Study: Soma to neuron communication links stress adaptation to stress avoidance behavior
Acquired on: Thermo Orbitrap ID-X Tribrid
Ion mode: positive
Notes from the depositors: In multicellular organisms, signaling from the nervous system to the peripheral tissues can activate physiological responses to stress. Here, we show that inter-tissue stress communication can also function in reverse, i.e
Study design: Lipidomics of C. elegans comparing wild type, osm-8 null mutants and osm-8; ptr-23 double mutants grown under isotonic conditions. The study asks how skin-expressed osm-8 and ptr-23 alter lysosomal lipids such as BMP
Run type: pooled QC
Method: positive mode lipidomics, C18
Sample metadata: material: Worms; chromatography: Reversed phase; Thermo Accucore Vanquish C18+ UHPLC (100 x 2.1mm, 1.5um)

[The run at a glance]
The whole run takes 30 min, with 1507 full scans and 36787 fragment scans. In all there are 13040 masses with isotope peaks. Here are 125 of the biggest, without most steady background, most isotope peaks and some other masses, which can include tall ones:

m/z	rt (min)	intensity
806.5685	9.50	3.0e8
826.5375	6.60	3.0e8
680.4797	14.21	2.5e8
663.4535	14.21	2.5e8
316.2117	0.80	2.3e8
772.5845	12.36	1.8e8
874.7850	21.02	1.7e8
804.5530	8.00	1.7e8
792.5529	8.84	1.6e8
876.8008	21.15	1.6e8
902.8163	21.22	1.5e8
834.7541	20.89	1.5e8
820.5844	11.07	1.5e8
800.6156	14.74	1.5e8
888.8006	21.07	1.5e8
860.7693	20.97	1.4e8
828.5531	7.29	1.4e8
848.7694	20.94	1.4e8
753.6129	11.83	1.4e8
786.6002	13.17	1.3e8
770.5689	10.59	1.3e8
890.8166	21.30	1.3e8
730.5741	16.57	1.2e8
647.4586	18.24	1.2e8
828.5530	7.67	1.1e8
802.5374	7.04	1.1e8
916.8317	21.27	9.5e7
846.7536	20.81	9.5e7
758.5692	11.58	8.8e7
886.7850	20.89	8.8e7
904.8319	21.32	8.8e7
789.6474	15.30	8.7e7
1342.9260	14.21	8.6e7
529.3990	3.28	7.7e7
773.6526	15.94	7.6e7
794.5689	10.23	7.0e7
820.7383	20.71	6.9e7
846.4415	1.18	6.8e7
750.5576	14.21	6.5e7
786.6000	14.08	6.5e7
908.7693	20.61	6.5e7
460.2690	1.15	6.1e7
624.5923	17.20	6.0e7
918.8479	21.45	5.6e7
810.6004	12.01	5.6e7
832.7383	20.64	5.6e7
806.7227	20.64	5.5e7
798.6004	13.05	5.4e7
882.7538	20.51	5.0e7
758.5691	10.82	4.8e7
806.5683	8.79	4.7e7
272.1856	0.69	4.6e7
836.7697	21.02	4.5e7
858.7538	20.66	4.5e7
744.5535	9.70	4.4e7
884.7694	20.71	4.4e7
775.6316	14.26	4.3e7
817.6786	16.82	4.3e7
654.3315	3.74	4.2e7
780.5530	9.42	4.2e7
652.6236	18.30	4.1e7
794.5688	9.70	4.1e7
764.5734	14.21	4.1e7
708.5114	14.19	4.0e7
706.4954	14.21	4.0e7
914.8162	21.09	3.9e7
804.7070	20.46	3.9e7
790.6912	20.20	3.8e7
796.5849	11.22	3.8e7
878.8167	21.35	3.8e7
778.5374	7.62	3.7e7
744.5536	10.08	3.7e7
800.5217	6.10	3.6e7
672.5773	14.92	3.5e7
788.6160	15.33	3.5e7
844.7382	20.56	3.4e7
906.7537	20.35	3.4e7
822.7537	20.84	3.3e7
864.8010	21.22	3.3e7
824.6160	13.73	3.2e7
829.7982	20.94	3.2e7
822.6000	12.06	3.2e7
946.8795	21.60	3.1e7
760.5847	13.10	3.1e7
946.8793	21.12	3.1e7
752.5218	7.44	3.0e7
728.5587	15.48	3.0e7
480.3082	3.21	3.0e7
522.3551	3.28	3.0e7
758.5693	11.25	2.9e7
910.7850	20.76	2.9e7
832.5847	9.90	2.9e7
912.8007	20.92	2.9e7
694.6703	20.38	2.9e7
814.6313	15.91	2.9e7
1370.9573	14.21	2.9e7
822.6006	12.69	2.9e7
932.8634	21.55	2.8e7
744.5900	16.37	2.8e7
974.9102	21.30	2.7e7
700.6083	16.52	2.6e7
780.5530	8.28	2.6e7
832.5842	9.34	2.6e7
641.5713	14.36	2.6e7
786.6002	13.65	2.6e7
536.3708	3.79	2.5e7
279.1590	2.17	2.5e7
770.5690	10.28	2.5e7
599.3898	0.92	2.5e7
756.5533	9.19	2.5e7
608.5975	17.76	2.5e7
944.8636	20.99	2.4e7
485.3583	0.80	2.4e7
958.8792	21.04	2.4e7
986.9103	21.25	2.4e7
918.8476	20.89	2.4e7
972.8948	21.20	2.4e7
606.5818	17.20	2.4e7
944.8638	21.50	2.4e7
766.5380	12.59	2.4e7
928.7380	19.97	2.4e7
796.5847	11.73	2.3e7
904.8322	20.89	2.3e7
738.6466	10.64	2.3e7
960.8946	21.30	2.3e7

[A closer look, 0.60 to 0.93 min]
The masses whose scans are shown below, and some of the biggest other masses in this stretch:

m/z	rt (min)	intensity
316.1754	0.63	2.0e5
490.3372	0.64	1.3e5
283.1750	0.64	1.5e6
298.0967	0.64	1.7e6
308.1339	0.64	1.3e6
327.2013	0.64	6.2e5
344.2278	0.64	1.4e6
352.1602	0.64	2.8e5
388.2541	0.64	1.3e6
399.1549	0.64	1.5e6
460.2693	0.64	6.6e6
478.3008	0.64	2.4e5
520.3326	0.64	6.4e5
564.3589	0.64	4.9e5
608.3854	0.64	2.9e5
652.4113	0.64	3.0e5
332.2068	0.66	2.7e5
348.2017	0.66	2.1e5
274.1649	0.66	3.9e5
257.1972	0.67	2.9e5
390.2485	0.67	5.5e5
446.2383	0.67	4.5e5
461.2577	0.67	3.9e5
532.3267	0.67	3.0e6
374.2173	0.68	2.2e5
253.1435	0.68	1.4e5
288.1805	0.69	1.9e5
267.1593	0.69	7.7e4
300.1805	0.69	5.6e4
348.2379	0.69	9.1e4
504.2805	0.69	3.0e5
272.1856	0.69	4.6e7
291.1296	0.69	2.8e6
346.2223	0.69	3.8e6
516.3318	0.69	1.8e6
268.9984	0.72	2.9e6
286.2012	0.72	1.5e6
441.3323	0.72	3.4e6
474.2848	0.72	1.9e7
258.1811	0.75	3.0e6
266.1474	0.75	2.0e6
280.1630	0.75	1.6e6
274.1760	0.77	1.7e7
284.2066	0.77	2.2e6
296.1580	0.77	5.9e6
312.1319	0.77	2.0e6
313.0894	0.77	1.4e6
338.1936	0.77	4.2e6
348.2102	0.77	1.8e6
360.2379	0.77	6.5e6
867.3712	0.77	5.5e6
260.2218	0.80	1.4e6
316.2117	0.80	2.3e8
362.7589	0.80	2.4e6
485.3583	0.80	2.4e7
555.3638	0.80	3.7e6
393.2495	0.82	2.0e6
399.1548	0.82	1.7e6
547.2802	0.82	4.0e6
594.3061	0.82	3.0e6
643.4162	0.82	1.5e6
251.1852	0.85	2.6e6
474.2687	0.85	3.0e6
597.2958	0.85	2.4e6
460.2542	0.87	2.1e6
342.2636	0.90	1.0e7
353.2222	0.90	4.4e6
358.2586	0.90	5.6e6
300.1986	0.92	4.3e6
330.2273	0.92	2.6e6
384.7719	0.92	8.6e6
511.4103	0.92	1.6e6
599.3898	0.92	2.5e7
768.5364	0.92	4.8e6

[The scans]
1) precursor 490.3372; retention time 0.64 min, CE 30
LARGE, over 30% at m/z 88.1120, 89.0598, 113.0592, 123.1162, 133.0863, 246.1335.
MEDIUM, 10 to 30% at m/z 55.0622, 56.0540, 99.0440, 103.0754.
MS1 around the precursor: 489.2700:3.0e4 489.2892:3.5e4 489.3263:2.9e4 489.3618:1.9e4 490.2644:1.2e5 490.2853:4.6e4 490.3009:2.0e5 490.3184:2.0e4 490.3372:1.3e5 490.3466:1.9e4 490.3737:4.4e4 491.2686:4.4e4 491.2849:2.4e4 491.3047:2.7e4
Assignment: Tentative composition C25H48NO8+. The call may need more than this one scan. Confidence 0.72. The spectrum may be mixed.

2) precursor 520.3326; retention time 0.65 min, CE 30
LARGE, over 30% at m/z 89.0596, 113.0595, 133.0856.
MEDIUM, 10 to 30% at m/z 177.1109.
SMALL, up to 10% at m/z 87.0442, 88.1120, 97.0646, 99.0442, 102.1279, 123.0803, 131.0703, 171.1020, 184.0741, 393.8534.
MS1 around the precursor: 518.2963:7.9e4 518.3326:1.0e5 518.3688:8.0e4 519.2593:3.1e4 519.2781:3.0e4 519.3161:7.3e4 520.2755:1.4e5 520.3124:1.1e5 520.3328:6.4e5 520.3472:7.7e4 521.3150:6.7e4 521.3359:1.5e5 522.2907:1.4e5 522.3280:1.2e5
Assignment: [M+NH4]+ of C22H46O12: undecaethylene glycol, OCCOCCOCCOCCOCCOCCOCCOCCOCCOCCOCCO. Confidence 0.91. Class: Organooxygen compounds.
Chance of each structure for C22H46O12 [M+NH4]+:
- undecaethylene glycol, OCCOCCOCCOCCOCCOCCOCCOCCOCCOCCOCCO, p=0.91
- something else, p=0.09

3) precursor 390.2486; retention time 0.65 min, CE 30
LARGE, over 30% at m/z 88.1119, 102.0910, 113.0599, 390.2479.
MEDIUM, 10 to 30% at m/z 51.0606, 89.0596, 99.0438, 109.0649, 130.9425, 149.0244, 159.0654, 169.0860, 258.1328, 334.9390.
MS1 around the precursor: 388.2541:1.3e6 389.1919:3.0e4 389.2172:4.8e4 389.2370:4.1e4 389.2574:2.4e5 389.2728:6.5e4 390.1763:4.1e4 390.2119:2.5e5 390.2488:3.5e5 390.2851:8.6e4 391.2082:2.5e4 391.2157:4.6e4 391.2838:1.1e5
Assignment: Tentative composition C19H36NO7+. A better scan would help confirm this. Confidence 0.77. The spectrum may be mixed.

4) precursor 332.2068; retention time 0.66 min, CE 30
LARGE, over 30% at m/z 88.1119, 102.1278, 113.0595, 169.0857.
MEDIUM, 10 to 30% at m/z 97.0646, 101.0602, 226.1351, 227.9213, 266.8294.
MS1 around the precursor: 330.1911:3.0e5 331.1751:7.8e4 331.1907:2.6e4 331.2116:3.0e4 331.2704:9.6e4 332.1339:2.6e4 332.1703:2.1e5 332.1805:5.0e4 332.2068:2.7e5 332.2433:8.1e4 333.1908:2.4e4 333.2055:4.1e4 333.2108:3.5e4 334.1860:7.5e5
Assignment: Tentative composition C16H30NO6+. A better scan would help confirm this. Confidence 0.88. The spectrum may be mixed.

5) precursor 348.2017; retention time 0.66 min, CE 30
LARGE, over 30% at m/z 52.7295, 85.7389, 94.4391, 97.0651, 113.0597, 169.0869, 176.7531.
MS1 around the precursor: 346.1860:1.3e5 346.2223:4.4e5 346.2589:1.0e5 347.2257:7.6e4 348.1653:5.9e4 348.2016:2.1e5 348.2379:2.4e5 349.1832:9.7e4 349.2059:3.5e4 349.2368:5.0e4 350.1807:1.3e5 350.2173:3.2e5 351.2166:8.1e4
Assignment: Tentative composition C16H30NO7+. A better scan would help confirm this. The spectrum may be mixed.

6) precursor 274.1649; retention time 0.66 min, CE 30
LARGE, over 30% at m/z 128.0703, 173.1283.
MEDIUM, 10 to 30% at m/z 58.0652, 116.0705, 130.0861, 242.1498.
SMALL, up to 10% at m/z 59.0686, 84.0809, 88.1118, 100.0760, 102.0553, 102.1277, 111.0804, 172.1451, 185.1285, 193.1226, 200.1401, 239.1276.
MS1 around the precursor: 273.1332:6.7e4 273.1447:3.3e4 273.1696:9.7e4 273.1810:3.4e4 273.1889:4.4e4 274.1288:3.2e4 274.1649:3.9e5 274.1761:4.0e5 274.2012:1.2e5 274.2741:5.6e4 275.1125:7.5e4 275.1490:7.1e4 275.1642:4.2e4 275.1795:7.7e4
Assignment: Fragments with one fitting formula: 130.0861 C6H12NO2+, 128.0703 C6H10NO2+, 116.0705 C5H10NO2+, 88.1118 C5H14N+, 58.0652 C3H8N+. The spectrum may be mixed.

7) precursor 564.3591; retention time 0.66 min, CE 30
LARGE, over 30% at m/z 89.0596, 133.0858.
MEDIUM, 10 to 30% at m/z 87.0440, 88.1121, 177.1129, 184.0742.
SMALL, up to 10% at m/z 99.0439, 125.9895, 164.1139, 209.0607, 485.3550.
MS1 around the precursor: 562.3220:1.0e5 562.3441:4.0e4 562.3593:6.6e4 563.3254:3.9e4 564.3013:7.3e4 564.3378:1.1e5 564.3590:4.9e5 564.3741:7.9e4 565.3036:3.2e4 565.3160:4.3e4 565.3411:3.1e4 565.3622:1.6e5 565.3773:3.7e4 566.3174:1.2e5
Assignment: Fragments: 133.0858 C6H13O3+, 99.0439 C5H7O2+, 89.0596 C4H9O2+, 87.0440 C4H7O2+. [M+NH4]+ of C24H50O13: dodecaethylene glycol, OCCOCCOCCOCCOCCOCCOCCOCCOCCOCCOCCOCCO. Confidence 0.94. Class: Organooxygen compounds.
Chance of each structure for C24H50O13 [M+NH4]+:
- dodecaethylene glycol, OCCOCCOCCOCCOCCOCCOCCOCCOCCOCCOCCOCCO, p=0.94
- something else, p=0.06

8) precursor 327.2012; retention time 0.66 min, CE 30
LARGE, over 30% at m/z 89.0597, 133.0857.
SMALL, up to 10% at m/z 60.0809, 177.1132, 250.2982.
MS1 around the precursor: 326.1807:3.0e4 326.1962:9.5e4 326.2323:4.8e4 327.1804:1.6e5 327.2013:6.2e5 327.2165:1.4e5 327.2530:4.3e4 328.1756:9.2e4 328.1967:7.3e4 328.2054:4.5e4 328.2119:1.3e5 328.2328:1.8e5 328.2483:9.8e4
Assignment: [M+H]+ of C14H30O8: heptaethylene glycol, OCCOCCOCCOCCOCCOCCOCCO. Confidence 0.97. Class: Organooxygen compounds.
Chance of each structure for C14H30O8 [M+H]+:
- heptaethylene glycol, OCCOCCOCCOCCOCCOCCOCCO, p=0.97
- something else, p=0.03

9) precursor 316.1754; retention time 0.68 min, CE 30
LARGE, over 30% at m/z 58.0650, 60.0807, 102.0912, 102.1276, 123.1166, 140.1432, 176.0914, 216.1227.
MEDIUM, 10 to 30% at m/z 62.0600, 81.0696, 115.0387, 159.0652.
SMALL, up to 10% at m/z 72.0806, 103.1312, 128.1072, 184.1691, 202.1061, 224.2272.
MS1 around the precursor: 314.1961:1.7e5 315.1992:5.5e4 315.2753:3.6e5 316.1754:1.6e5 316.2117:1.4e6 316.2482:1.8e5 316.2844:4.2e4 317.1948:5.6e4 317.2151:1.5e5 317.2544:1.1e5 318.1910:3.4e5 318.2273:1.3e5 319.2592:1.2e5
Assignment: Neutral losses: C6H8O6 to 140.1432. Assigned ions: 140.1432 C9H18N+, 102.0912 C5H12NO+. Tentative composition C15H26NO6+. Confidence 0.85. The spectrum may be mixed.

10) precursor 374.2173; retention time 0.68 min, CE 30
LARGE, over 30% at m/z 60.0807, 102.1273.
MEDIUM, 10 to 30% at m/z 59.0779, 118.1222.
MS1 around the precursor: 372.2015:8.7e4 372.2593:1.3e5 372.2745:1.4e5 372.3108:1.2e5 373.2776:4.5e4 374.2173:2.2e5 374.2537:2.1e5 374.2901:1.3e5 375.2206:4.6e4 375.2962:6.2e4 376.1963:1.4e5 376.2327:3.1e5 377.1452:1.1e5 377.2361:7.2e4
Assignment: Tentative composition C18H32NO7+. A better scan would help confirm this. Confidence 0.83. The spectrum may be mixed.

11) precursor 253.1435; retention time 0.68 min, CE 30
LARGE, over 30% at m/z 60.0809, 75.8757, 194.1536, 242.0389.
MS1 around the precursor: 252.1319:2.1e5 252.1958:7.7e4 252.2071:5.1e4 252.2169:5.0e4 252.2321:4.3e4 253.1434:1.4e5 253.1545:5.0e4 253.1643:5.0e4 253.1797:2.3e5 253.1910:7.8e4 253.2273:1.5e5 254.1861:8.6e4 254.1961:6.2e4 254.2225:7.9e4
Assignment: Tentative composition C14H21O4+. A better scan would help confirm this. The spectrum may be mixed.

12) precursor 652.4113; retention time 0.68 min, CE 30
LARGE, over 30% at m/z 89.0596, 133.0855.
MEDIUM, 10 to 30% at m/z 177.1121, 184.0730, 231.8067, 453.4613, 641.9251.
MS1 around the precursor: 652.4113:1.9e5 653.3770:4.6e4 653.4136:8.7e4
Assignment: Assigned product ions: 133.0855 C6H13O3+, 89.0596 C4H9O2+. Likely HO-PEG14-OH, OCCOCCOCCOCCOCCOCCOCCOCCOCCOCCOCCOCCOCCOCCO (C28H58O15, [M+NH4]+). Confidence 0.82. Class: Organooxygen compounds.
Chance of each structure for C28H58O15 [M+NH4]+:
- HO-PEG14-OH, OCCOCCOCCOCCOCCOCCOCCOCCOCCOCCOCCOCCOCCOCCO, p=0.82
- something else, p=0.18

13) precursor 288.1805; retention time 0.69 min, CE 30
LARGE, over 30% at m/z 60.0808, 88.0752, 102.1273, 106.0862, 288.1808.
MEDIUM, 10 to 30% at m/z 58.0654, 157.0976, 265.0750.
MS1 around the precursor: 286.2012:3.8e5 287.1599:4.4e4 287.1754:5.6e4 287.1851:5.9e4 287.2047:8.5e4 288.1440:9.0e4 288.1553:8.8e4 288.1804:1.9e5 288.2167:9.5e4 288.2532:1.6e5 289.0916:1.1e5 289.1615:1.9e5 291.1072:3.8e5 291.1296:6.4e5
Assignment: Tentative composition C14H26NO5+. A better scan would help confirm this. Confidence 0.90. The spectrum may be mixed.

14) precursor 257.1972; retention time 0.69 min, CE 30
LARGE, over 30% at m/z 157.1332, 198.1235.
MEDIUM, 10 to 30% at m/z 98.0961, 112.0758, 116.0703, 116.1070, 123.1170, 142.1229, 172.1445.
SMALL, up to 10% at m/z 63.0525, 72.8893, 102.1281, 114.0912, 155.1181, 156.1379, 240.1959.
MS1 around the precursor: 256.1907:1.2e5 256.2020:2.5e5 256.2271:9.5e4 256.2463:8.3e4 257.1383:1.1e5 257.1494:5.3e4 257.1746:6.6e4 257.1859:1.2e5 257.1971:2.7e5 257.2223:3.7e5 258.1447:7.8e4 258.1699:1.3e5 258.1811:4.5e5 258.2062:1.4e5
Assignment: Neutral losses: C3H9N to 198.1235. Likely formula C12H24N4O2 ([M+H]+, ion C12H25N4O2+). Confidence 0.73. The spectrum may be mixed.

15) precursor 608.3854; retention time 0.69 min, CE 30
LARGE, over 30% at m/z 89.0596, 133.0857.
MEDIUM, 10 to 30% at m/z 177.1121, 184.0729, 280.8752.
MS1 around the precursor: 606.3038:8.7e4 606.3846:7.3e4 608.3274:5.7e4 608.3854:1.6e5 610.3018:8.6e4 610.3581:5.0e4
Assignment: Fragments: 133.0857 C6H13O3+, 89.0596 C4H9O2+. [M+NH4]+ of C26H54O14; best candidate, uncertain: HO-PEG13-OH, OCCOCCOCCOCCOCCOCCOCCOCCOCCOCCOCCOCCOCCO. Confidence 0.65. Class: Organooxygen compounds.
Chance of each structure for C26H54O14 [M+NH4]+:
- HO-PEG13-OH, OCCOCCOCCOCCOCCOCCOCCOCCOCCOCCOCCOCCOCCO, p=0.65
- something else, p=0.35

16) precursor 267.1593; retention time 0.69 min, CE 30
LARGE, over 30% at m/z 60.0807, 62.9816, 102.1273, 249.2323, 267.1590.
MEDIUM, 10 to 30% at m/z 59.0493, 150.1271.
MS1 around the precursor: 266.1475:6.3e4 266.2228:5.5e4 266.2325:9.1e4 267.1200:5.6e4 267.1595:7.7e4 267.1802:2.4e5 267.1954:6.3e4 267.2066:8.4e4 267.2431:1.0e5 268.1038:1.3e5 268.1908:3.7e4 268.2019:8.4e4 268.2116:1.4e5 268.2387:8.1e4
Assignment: Ion formula C15H23O4+; adduct and structure open. A better scan would help confirm this. The spectrum may be mixed.

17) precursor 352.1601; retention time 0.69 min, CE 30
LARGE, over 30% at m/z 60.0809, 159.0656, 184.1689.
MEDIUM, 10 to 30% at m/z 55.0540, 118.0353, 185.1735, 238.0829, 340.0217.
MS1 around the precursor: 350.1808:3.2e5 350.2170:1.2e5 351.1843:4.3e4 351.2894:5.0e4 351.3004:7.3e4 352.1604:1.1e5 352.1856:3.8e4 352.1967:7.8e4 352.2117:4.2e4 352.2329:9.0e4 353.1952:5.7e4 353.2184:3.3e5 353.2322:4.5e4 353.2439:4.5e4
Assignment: Fragments: 184.1689 C11H22NO+, 159.0656 C7H11O4+, 60.0809 C3H10N+. Tentative composition C14H26NO9+. Confidence 0.66. The spectrum may be mixed.

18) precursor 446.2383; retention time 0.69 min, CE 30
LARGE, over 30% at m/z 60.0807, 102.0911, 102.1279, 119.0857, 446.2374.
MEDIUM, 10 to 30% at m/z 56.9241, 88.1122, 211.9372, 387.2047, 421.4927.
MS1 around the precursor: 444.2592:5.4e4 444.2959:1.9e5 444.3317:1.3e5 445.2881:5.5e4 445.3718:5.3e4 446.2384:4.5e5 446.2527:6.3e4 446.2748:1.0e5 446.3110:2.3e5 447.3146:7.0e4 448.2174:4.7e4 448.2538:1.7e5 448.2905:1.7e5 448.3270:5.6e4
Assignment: Fragments with one fitting formula: 119.0857 C9H11+, 102.1279 C6H16N+, 102.0911 C5H12NO+, 88.1122 C5H14N+, 60.0807 C3H10N+. Formula candidates: C21H36NO9+ 0.84.

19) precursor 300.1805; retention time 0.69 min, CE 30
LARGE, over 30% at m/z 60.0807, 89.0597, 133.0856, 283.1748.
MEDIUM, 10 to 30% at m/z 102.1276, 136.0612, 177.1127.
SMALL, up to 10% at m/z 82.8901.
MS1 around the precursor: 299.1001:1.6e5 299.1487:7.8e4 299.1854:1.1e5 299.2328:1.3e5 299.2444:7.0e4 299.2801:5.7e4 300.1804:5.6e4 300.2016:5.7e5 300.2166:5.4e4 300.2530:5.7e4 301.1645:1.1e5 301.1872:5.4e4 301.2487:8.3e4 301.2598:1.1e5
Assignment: Assigned product ions: 133.0856 C6H13O3+, 89.0597 C4H9O2+, 60.0807 C3H10N+. Ion formula C15H26NO5+; adduct and structure open. Confidence 0.99.

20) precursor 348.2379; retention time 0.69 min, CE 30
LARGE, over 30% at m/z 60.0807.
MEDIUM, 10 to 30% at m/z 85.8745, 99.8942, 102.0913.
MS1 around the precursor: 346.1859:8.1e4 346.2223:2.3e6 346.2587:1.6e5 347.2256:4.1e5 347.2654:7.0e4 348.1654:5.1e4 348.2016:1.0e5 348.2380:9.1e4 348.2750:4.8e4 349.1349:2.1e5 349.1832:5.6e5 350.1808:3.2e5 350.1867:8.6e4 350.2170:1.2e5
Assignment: Fragment formulas: 102.0913 C5H12NO+, 60.0807 C3H10N+. Tentative composition C17H34NO6+. Confidence 0.64. The spectrum may be mixed.

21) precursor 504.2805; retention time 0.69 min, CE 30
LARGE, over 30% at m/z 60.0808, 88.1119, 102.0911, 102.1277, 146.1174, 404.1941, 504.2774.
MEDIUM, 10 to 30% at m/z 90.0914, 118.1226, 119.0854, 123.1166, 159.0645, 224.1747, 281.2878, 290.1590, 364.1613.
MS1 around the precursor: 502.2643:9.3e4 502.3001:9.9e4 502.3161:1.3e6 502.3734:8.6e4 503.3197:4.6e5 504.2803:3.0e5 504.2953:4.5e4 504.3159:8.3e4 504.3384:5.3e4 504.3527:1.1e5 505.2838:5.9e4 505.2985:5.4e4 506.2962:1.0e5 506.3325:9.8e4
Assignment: Fragments with one fitting formula: 146.1174 C7H16NO2+, 102.1277 C6H16N+, 102.0911 C5H12NO+, 88.1119 C5H14N+, 60.0808 C3H10N+.

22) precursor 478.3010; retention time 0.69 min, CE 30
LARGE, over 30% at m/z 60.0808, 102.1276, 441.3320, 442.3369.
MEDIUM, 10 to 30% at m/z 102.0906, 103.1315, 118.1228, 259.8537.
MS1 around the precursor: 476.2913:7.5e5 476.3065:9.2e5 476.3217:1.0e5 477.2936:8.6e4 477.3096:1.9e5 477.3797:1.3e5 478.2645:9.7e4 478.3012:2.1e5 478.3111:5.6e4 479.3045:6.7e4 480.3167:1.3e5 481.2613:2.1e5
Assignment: Fragments with one fitting formula: 118.1228 C6H16NO+, 102.1276 C6H16N+, 60.0808 C3H10N+.

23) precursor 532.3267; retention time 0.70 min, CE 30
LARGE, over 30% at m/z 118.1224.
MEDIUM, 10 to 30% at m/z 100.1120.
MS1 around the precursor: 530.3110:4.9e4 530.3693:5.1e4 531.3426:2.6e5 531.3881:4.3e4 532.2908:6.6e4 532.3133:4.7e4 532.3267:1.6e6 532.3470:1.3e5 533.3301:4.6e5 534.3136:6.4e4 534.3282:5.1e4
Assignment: Fragments: 118.1224 C6H16NO+, 100.1120 C6H14N+. The ion is best explained as C30H46NO7+.

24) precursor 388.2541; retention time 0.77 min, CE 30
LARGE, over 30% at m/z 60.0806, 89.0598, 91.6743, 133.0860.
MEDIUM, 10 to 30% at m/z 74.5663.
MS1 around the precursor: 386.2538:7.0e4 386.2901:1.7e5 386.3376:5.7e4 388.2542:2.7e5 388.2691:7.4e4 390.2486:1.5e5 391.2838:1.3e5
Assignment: Fragment formulas: 133.0860 C6H13O3+, 89.0598 C4H9O2+. Tentative composition C16H38NO9+. Confidence 0.72.

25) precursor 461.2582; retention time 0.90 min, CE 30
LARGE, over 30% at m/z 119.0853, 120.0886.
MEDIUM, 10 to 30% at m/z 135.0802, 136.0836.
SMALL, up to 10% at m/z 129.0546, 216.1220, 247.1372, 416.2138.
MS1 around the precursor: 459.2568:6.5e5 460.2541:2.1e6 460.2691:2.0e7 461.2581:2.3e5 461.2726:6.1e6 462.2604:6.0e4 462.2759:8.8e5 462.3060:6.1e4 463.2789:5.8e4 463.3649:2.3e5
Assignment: Fragments with one fitting formula: 135.0802 C9H11O+, 119.0853 C9H11+. The spectrum may be mixed.

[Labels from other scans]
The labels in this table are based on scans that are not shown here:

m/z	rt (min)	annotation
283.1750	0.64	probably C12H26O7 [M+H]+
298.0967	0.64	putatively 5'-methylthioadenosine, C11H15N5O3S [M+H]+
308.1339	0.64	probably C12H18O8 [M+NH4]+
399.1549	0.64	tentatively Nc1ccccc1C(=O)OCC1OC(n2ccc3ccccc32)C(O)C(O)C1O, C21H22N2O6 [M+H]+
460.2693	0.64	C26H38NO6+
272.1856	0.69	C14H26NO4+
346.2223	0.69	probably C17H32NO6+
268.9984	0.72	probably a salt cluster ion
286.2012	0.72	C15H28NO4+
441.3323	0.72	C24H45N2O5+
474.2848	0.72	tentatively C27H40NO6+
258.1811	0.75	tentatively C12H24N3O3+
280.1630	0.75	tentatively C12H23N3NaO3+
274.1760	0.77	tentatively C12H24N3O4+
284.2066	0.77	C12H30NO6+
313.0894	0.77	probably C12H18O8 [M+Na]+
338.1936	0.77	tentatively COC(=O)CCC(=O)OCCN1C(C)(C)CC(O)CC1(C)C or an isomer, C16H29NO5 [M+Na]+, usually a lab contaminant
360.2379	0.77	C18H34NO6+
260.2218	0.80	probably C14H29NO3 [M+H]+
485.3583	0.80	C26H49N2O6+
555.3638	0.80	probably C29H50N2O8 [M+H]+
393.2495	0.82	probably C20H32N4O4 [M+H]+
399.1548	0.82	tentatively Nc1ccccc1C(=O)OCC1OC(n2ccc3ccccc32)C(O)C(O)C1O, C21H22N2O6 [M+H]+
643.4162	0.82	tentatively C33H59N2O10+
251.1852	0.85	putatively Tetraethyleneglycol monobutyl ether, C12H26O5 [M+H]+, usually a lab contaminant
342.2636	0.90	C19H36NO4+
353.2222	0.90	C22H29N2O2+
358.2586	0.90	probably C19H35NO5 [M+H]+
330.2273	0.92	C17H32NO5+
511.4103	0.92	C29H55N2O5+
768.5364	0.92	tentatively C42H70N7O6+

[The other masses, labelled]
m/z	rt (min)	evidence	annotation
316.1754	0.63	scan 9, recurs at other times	tentatively C15H26NO6+ (the spectrum may be mixed) (perhaps background, or a peak's tail)
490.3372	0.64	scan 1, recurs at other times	tentatively C25H48NO8+ (the spectrum may be mixed) (perhaps background, or a peak's tail)
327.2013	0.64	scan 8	heptaethylene glycol, C14H30O8 [M+H]+, usually a lab contaminant
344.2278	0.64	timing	probably [M+NH4]+ of the molecule that gives 327.2013 (heptaethylene glycol), usually a lab contaminant
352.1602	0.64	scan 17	tentatively C14H26NO9+ (the spectrum may be mixed)
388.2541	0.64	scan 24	tentatively C16H38NO9+
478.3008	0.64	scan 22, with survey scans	probably an isotope peak of 476.3065
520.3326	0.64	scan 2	undecaethylene glycol, C22H46O12 [M+NH4]+, usually a lab contaminant
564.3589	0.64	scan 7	dodecaethylene glycol, C24H50O13 [M+NH4]+, usually a lab contaminant
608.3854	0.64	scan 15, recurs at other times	tentatively HO-PEG13-OH, C26H54O14 [M+NH4]+, usually a lab contaminant (perhaps background, or a peak's tail)
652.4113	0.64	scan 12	likely HO-PEG14-OH, C28H58O15 [M+NH4]+, usually a lab contaminant
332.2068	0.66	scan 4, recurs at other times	tentatively C16H30NO6+ (the spectrum may be mixed) (perhaps background, or a peak's tail)
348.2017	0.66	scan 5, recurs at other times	tentatively C16H30NO7+ (the spectrum may be mixed) (perhaps background, or a peak's tail)
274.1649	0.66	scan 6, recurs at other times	unassigned (perhaps background, or a peak's tail)
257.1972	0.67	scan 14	probably C12H24N4O2 [M+H]+ (the spectrum may be mixed)
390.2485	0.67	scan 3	tentatively C19H36NO7+ (the spectrum may be mixed)
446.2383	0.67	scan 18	unassigned
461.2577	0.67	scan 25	unassigned
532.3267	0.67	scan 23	C30H46NO7+
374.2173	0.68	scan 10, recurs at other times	tentatively C18H32NO7+ (the spectrum may be mixed) (perhaps background, or a peak's tail)
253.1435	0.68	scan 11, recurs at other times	tentatively C14H21O4+ (the spectrum may be mixed) (perhaps background, or a peak's tail)
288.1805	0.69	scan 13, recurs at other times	tentatively C14H26NO5+ (the spectrum may be mixed) (perhaps background, or a peak's tail)
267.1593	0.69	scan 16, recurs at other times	probably C15H23O4+ (the spectrum may be mixed) (perhaps background, or a peak's tail)
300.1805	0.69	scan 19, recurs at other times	C15H26NO5+ (perhaps background, or a peak's tail)
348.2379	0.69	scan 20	tentatively C17H34NO6+ (the spectrum may be mixed)
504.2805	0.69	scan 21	unassigned
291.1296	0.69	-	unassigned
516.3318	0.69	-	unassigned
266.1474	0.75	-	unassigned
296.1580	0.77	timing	probably [M+Na]+ of the molecule that gives 274.1760 (tentatively C12H23N3O4)
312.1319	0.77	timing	probably [M+K]+ of the molecule that gives 274.1760 (tentatively C12H23N3O4)
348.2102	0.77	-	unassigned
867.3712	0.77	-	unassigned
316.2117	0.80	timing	probably [M+H]+ of the molecule that gives 338.1936 (tentatively COC(=O)CCC(=O)OCCN1C(C)(C)CC(O)CC1(C)C or an isomer), usually a lab contaminant
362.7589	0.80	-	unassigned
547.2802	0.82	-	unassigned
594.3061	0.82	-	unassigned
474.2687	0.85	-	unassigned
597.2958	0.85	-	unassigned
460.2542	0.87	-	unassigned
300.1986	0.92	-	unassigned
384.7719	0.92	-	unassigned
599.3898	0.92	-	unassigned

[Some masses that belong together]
- At 0.64 min, 2 masses probably come from one molecule, heptaethylene glycol (C14H30O8), usually a lab contaminant: 327.2013 [M+H]+ and 344.2278 [M+NH4]+.
- At 0.77 min, 2 masses probably come from one molecule, tentatively COC(=O)CCC(=O)OCCN1C(C)(C)CC(O)CC1(C)C or an isomer (C16H29NO5), usually a lab contaminant: 338.1936 [M+Na]+ and 316.2117 [M+H]+.
- At 0.77 min, 3 masses probably come from one molecule, C12H23N3O4: 274.1760 [M+H]+, 296.1580 [M+Na]+ and 312.1319 [M+K]+.